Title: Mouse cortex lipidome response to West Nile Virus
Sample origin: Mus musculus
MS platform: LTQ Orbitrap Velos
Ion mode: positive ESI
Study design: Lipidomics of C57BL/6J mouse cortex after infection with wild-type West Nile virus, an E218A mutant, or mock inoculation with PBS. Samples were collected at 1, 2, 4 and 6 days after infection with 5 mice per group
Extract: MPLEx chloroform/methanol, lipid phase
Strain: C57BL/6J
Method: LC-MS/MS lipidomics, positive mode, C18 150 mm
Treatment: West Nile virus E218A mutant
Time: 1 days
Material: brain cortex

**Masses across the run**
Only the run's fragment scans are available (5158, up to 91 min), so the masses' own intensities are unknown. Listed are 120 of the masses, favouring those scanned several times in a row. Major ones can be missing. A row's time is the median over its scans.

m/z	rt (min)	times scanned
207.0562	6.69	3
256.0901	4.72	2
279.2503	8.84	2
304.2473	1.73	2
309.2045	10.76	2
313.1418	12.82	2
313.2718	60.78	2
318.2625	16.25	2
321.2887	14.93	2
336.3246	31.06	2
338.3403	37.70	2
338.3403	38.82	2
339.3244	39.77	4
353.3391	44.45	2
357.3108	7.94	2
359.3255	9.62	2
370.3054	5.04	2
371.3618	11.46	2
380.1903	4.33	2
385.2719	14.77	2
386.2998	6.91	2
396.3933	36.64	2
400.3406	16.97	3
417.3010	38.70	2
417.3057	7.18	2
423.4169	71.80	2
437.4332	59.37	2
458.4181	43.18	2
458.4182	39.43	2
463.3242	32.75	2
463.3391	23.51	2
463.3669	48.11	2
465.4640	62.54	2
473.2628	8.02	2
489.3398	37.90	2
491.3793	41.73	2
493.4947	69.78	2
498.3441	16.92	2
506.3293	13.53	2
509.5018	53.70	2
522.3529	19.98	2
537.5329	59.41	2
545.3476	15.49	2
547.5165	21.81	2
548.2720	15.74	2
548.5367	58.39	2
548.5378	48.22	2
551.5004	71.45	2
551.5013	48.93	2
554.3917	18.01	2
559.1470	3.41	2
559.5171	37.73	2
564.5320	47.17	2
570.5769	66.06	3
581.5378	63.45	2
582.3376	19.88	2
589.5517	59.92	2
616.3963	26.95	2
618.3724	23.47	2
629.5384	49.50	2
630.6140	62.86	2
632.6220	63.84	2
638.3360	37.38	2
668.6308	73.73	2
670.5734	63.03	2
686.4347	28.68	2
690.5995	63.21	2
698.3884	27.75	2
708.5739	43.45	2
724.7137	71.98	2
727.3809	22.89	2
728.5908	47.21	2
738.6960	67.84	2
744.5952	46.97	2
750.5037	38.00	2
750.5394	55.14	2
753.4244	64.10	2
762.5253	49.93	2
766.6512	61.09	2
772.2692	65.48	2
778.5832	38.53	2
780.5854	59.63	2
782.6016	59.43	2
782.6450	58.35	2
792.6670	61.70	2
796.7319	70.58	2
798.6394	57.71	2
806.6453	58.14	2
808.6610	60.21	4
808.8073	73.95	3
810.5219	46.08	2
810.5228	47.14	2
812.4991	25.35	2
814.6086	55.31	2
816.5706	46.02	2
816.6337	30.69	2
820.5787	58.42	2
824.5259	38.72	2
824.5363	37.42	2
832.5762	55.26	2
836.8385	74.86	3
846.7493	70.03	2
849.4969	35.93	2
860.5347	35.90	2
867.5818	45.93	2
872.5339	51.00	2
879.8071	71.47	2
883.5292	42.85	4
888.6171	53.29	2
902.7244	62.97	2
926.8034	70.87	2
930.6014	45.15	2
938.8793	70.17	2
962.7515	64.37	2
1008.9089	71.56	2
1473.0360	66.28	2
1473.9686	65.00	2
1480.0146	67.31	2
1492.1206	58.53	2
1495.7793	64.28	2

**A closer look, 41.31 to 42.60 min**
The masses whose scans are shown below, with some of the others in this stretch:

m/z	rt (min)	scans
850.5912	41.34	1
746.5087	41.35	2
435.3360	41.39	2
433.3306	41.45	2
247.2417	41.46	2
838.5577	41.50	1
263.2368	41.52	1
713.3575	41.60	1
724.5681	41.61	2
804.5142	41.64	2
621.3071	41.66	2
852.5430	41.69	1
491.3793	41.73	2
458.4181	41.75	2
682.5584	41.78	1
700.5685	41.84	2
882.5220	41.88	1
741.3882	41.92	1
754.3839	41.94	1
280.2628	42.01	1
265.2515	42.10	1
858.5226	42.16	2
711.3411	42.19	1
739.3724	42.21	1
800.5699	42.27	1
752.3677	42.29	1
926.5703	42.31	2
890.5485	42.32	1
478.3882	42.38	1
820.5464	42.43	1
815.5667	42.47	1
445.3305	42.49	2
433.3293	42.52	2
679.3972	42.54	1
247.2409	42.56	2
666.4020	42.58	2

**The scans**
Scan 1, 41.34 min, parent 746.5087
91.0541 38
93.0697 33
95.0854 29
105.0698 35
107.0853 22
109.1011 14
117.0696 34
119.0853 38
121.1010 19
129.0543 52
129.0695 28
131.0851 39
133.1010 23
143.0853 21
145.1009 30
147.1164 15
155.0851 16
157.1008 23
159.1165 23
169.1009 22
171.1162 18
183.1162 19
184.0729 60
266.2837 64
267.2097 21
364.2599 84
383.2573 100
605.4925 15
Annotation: Ion formula probably C43H73NO7P+. Estimated probability 0.68.
Peak assignments:
m/z 605.4925 C41H65O3+
m/z 383.2573 C25H35O3+
m/z 364.2599 C18H39NO4P+
m/z 267.2097 C20H27+
m/z 266.2837 C18H36N+
m/z 184.0729 C5H15NO4P+
m/z 183.1162 C14H15+
m/z 171.1162 C13H15+
m/z 169.1009 C13H13+
m/z 159.1165 C12H15+
m/z 157.1008 C12H13+
m/z 155.0851 C12H11+
m/z 147.1164 C11H15+
m/z 145.1009 C11H13+
m/z 143.0853 C11H11+
m/z 133.1010 C10H13+
m/z 131.0851 C10H11+
m/z 129.0695 C10H9+
m/z 129.0543 C6H9O3+
m/z 121.1010 C9H13+
m/z 119.0853 C9H11+
m/z 117.0696 C9H9+
m/z 109.1011 C8H13+
m/z 107.0853 C8H11+
m/z 105.0698 C8H9+
m/z 95.0854 C7H11+
m/z 93.0697 C7H9+
m/z 91.0541 C7H7+

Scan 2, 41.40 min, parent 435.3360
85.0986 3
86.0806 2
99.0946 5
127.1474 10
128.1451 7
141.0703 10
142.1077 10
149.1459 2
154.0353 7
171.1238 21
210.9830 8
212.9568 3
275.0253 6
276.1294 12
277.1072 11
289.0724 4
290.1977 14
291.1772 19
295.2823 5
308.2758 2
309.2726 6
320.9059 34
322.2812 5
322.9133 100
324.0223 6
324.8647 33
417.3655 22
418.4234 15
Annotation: Fragments with one fitting formula: 142.1077 C5H12N5+, 141.0703 C11H9+, 127.1474 C9H19+. No formula scored well. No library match.

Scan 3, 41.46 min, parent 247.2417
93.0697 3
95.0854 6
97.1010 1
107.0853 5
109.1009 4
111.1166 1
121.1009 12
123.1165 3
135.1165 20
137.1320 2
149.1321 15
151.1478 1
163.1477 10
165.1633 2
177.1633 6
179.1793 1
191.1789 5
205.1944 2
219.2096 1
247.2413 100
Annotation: The ion is C18H31+. Estimated probability 1.00.
Peak assignments:
m/z 247.2413 C18H31+ (precursor)
m/z 205.1944 C15H25+
m/z 191.1789 C14H23+
m/z 177.1633 C13H21+
m/z 165.1633 C12H21+
m/z 163.1477 C12H19+
m/z 151.1478 C11H19+
m/z 149.1321 C11H17+
m/z 137.1320 C10H17+
m/z 135.1165 C10H15+
m/z 123.1165 C9H15+
m/z 121.1009 C9H13+
m/z 109.1009 C8H13+
m/z 107.0853 C8H11+
m/z 97.1010 C7H13+
m/z 95.0854 C7H11+
m/z 93.0697 C7H9+

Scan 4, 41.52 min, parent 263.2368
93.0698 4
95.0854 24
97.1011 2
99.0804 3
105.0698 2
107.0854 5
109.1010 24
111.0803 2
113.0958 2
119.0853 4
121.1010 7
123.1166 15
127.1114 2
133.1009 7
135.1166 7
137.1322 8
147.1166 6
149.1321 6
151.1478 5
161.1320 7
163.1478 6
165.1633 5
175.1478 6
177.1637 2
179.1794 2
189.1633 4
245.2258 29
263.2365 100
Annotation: The ion is C18H31O+. Estimated probability 1.00. Class: Fatty Acyls.
Peak assignments:
m/z 263.2365 C18H31O+ (precursor)
m/z 245.2258 C18H29+
m/z 189.1633 C14H21+
m/z 179.1794 C13H23+
m/z 177.1637 C13H21+
m/z 175.1478 C13H19+
m/z 165.1633 C12H21+
m/z 163.1478 C12H19+
m/z 161.1320 C12H17+
m/z 151.1478 C11H19+
m/z 149.1321 C11H17+
m/z 147.1166 C11H15+
m/z 137.1322 C10H17+
m/z 135.1166 C10H15+
m/z 133.1009 C10H13+
m/z 127.1114 C8H15O+
m/z 123.1166 C9H15+
m/z 121.1010 C9H13+
m/z 119.0853 C9H11+
m/z 113.0958 C7H13O+
m/z 111.0803 C7H11O+
m/z 109.1010 C8H13+
m/z 107.0854 C8H11+
m/z 105.0698 C8H9+
m/z 99.0804 C6H11O+
m/z 97.1011 C7H13+
m/z 95.0854 C7H11+
m/z 93.0698 C7H9+

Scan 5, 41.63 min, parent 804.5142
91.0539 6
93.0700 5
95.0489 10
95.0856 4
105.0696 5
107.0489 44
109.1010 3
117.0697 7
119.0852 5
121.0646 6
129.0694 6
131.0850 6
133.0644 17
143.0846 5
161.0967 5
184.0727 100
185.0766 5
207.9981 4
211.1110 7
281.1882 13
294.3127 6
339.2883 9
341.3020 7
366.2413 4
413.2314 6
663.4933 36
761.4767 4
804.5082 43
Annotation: Fragments with one fitting formula: 131.0850 C10H11+, 129.0694 C10H9+, 121.0646 C8H9O+, 119.0852 C9H11+, 117.0697 C9H9+, 107.0489 C7H7O+, 91.0539 C7H7+. No formula scored well. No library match.

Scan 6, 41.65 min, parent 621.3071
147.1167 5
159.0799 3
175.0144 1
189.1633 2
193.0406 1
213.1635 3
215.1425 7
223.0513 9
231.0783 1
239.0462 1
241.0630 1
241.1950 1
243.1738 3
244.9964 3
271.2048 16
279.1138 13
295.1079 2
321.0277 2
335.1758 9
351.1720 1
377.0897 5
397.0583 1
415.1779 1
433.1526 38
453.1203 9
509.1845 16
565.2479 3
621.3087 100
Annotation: Likely formula C33H50O7P2 ([M+H]+, ion C33H51O7P2+). Estimated probability 0.95. Class: Benzene and substituted derivatives.
Peak assignments:
m/z 621.3087 C33H51O7P2+ (precursor)
m/z 565.2479 C29H43O7P2+
m/z 509.1845 C25H35O7P2+
m/z 453.1203 C21H27O7P2+
m/z 433.1526 C19H31O7P2+
m/z 377.0897 C15H23O7P2+
m/z 335.1758 C19H28O3P+
m/z 321.0277 C11H15O7P2+
m/z 279.1138 C15H20O3P+
m/z 271.2048 C19H27O+
m/z 244.9964 C5H11O7P2+
m/z 243.1738 C17H23O+
m/z 223.0513 C11H12O3P+
m/z 215.1425 C15H19O+
m/z 213.1635 C16H21+
m/z 189.1633 C14H21+
m/z 159.0799 C11H11O+
m/z 147.1167 C11H15+

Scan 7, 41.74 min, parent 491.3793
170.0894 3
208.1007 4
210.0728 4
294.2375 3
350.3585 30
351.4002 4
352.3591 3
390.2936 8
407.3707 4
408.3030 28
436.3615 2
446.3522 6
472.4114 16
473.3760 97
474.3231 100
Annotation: Ion formula probably C29H51N2O4+. A better scan would help confirm this.

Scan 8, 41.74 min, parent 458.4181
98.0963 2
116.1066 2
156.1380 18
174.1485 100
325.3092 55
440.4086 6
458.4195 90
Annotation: Likely formula C27H55NO4 ([M+H]+, ion C27H56NO4+). Estimated probability 0.94. Class: Fatty Acyls.
Candidates for C27H55NO4 [M+H]+, with the chance of each:
CCCCCCCCCCCCCCCCCC(=O)OC(C)CN(CC(C)O)CC(C)O (in silico) (0.10)
not listed (0.90)
Peak assignments:
m/z 458.4195 C27H56NO4+ (precursor)
m/z 440.4086 C27H54NO3+
m/z 325.3092 C21H41O2+
m/z 174.1485 C9H20NO2+
m/z 156.1380 C9H18NO+

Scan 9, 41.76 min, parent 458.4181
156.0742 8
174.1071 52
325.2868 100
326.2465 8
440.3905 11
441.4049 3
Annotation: The ion is C27H56NO4+. A better scan would help confirm this. Much of the strong signal is not assigned to this ion.

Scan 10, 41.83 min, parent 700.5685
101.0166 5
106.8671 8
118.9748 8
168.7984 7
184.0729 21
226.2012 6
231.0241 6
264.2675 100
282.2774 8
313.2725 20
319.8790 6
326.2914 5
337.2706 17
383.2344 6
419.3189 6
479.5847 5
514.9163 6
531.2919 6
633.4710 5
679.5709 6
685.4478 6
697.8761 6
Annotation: HexCer 18:1;O2/16:0, C40H77NO8, [M+H]+; hexosylceramide by its class-specific fragments. Double-bond positions are not determined.
Peak assignments:
m/z 313.2725 C19H37O3+
m/z 282.2774 C18H36NO+
m/z 264.2675 C18H34N+

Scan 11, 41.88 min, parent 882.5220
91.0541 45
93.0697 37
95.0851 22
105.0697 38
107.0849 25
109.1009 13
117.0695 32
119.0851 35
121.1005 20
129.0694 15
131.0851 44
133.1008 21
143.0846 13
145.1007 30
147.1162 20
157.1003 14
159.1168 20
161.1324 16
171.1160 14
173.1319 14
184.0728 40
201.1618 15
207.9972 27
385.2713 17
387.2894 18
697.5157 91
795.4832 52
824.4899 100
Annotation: PS 44:11, C50H76NO10P, [M+H]+; phosphatidylserine by its class-specific fragments. Only the total of carbons and double bonds is known.
Peak assignments:
m/z 387.2894 C25H39O3+
m/z 173.1319 C13H17+
m/z 171.1160 C13H15+
m/z 161.1324 C12H17+
m/z 159.1168 C12H15+
m/z 157.1003 C12H13+
m/z 147.1162 C11H15+
m/z 145.1007 C11H13+
m/z 143.0846 C11H11+
m/z 133.1008 C10H13+
m/z 131.0851 C10H11+
m/z 129.0694 C10H9+
m/z 121.1005 C9H13+
m/z 119.0851 C9H11+
m/z 117.0695 C9H9+
m/z 109.1009 C8H13+
m/z 107.0849 C8H11+
m/z 105.0697 C8H9+
m/z 95.0851 C7H11+
m/z 93.0697 C7H9+
m/z 91.0541 C7H7+

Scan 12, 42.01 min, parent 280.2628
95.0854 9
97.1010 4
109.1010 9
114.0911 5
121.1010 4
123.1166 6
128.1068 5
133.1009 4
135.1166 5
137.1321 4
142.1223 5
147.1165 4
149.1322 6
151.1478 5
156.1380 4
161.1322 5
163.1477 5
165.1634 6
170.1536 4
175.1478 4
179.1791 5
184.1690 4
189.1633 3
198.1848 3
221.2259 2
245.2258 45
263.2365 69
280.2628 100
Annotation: The ion is C18H34NO+. Estimated probability 1.00. Class: Fatty Acyls.
Peak assignments:
m/z 280.2628 C18H34NO+ (precursor)
m/z 263.2365 C18H31O+
m/z 245.2258 C18H29+
m/z 198.1848 C12H24NO+
m/z 184.1690 C11H22NO+
m/z 179.1791 C13H23+
m/z 170.1536 C10H20NO+
m/z 165.1634 C12H21+
m/z 163.1477 C12H19+
m/z 156.1380 C9H18NO+
m/z 151.1478 C11H19+
m/z 149.1322 C11H17+
m/z 147.1165 C11H15+
m/z 142.1223 C8H16NO+
m/z 137.1321 C10H17+
m/z 135.1166 C10H15+
m/z 133.1009 C10H13+
m/z 128.1068 C7H14NO+
m/z 123.1166 C9H15+
m/z 121.1010 C9H13+
m/z 114.0911 C6H12NO+
m/z 109.1010 C8H13+
m/z 97.1010 C7H13+
m/z 95.0854 C7H11+

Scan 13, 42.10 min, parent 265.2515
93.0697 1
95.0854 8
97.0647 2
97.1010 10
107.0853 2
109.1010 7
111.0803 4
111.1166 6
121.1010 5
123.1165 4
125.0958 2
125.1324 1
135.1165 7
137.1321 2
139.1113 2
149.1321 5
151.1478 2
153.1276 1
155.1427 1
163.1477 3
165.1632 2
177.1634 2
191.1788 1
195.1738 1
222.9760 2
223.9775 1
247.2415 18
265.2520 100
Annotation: The ion is C18H33O+. Estimated probability 1.00.
Peak assignments:
m/z 265.2520 C18H33O+ (precursor)
m/z 247.2415 C18H31+
m/z 195.1738 C13H23O+
m/z 191.1788 C14H23+
m/z 177.1634 C13H21+
m/z 165.1632 C12H21+
m/z 163.1477 C12H19+
m/z 155.1427 C10H19O+
m/z 153.1276 C10H17O+
m/z 151.1478 C11H19+
m/z 149.1321 C11H17+
m/z 139.1113 C9H15O+
m/z 137.1321 C10H17+
m/z 135.1165 C10H15+
m/z 125.1324 C9H17+
m/z 125.0958 C8H13O+
m/z 123.1165 C9H15+
m/z 121.1010 C9H13+
m/z 111.1166 C8H15+
m/z 111.0803 C7H11O+
m/z 109.1010 C8H13+
m/z 107.0853 C8H11+
m/z 97.1010 C7H13+
m/z 97.0647 C6H9O+
m/z 95.0854 C7H11+
m/z 93.0697 C7H9+

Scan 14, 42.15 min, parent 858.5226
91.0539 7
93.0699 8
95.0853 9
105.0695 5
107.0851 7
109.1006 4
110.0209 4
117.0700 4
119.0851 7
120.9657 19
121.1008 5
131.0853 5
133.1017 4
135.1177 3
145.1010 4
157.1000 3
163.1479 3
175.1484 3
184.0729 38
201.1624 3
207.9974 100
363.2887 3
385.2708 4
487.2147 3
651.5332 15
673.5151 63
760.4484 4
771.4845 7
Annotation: Likely formula C46H78NO10P ([M+Na]+, ion C46H78NNaO10P+). Estimated probability 0.96. Class: Glycerophospholipids.
Peak assignments:
m/z 760.4484 C40H68NNaO9P+
m/z 207.9974 C3H8NNaO6P+
m/z 145.1010 C11H13+
m/z 131.0853 C10H11+
m/z 121.1008 C9H13+
m/z 119.0851 C9H11+
m/z 107.0851 C8H11+
m/z 105.0695 C8H9+
m/z 95.0853 C7H11+
m/z 93.0699 C7H9+
m/z 91.0539 C7H7+

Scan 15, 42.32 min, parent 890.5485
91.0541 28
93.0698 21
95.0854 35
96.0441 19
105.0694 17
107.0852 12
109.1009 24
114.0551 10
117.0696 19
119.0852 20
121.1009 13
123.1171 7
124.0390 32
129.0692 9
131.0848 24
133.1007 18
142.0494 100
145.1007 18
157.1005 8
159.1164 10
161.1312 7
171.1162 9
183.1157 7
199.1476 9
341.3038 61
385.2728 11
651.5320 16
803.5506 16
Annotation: Fragments with one fitting formula: 171.1162 C13H15+, 159.1164 C12H15+, 157.1005 C12H13+, 145.1007 C11H13+, 142.0494 C6H8NO3+, 133.1007 C10H13+, 131.0848 C10H11+, 129.0692 C10H9+, 123.1171 C9H15+, 121.1009 C9H13+, 119.0852 C9H11+, 117.0696 C9H9+, 114.0551 C5H8NO2+, 109.1009 C8H13+, 107.0852 C8H11+, 105.0694 C8H9+, 95.0854 C7H11+, 93.0698 C7H9+, 91.0541 C7H7+. Commonly read as 91.0541 (benzyl or tropylium), though other structures fit. No formula scored well. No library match.

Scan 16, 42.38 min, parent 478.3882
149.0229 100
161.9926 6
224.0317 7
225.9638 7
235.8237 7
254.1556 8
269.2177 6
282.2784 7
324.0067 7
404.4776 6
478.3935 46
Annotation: Ion formula probably C29H52NO4+. A better scan would help confirm this. Estimated probability 0.71.
Peak assignments:
m/z 478.3935 C29H52NO4+ (precursor)
m/z 282.2784 C18H36NO+
m/z 149.0229 C8H5O3+

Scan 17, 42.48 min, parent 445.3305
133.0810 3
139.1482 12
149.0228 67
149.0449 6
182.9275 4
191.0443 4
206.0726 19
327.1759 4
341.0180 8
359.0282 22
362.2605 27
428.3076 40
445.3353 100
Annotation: Likely siloxane background ion. A better scan would help confirm this. Estimated probability 0.92.

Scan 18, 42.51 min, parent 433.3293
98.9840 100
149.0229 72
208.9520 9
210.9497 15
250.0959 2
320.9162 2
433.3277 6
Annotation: Ion formula probably C27H45O4+. Much of the strong signal is not assigned to this ion.

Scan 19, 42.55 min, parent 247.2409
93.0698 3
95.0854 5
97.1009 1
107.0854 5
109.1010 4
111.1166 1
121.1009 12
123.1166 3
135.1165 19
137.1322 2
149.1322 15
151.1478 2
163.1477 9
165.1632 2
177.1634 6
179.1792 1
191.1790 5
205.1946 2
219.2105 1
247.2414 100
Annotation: The ion is C18H31+. Estimated probability 1.00.
Peak assignments:
m/z 247.2414 C18H31+ (precursor)
m/z 205.1946 C15H25+
m/z 191.1790 C14H23+
m/z 179.1792 C13H23+
m/z 177.1634 C13H21+
m/z 165.1632 C12H21+
m/z 163.1477 C12H19+
m/z 151.1478 C11H19+
m/z 149.1322 C11H17+
m/z 137.1322 C10H17+
m/z 135.1165 C10H15+
m/z 123.1166 C9H15+
m/z 121.1009 C9H13+
m/z 109.1010 C8H13+
m/z 107.0854 C8H11+
m/z 97.1009 C7H13+
m/z 95.0854 C7H11+
m/z 93.0698 C7H9+

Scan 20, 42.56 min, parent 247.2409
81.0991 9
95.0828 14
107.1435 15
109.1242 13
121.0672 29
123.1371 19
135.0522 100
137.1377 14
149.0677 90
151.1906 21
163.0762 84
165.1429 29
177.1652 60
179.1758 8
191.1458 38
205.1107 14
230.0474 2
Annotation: The ion is C18H31+. A better scan would help confirm this. Much of the strong signal is not assigned to this ion.

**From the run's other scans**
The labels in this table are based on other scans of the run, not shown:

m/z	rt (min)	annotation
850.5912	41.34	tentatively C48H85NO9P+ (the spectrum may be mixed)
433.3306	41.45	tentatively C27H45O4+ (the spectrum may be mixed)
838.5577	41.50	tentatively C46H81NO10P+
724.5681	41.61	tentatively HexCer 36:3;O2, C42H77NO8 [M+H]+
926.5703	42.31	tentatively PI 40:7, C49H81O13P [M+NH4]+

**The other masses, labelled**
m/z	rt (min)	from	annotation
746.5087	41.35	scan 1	tentatively C43H73NO7P+
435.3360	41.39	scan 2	not assigned
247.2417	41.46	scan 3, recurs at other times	C18H31+ (perhaps background, or a peak's tail)
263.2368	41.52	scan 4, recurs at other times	C18H31O+ (perhaps background, or a peak's tail)
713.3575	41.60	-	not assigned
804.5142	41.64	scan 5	not assigned
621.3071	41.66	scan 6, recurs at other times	probably C33H50O7P2 [M+H]+ (perhaps background, or a peak's tail)
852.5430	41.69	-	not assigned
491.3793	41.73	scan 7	tentatively C29H51N2O4+
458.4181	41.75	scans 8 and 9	probably C27H55NO4 [M+H]+
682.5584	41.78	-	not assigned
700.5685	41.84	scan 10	HexCer 18:1;O2/16:0, C40H77NO8 [M+H]+
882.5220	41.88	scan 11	PS 44:11, C50H76NO10P [M+H]+
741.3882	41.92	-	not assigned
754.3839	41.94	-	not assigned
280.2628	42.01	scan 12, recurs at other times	C18H34NO+ (perhaps background, or a peak's tail)
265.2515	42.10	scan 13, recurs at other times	C18H33O+ (perhaps background, or a peak's tail)
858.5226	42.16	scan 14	probably C46H78NO10P [M+Na]+
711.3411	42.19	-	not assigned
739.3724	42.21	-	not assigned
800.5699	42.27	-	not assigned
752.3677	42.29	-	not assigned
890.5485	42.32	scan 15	not assigned
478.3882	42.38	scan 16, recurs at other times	tentatively C29H52NO4+ (perhaps background, or a peak's tail)
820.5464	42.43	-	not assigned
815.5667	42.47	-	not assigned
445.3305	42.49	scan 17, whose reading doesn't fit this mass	not assigned
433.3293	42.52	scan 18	tentatively C27H45O4+ (the spectrum may be mixed)
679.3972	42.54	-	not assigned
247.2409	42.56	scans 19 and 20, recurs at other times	C18H31+ (perhaps background, or a peak's tail)
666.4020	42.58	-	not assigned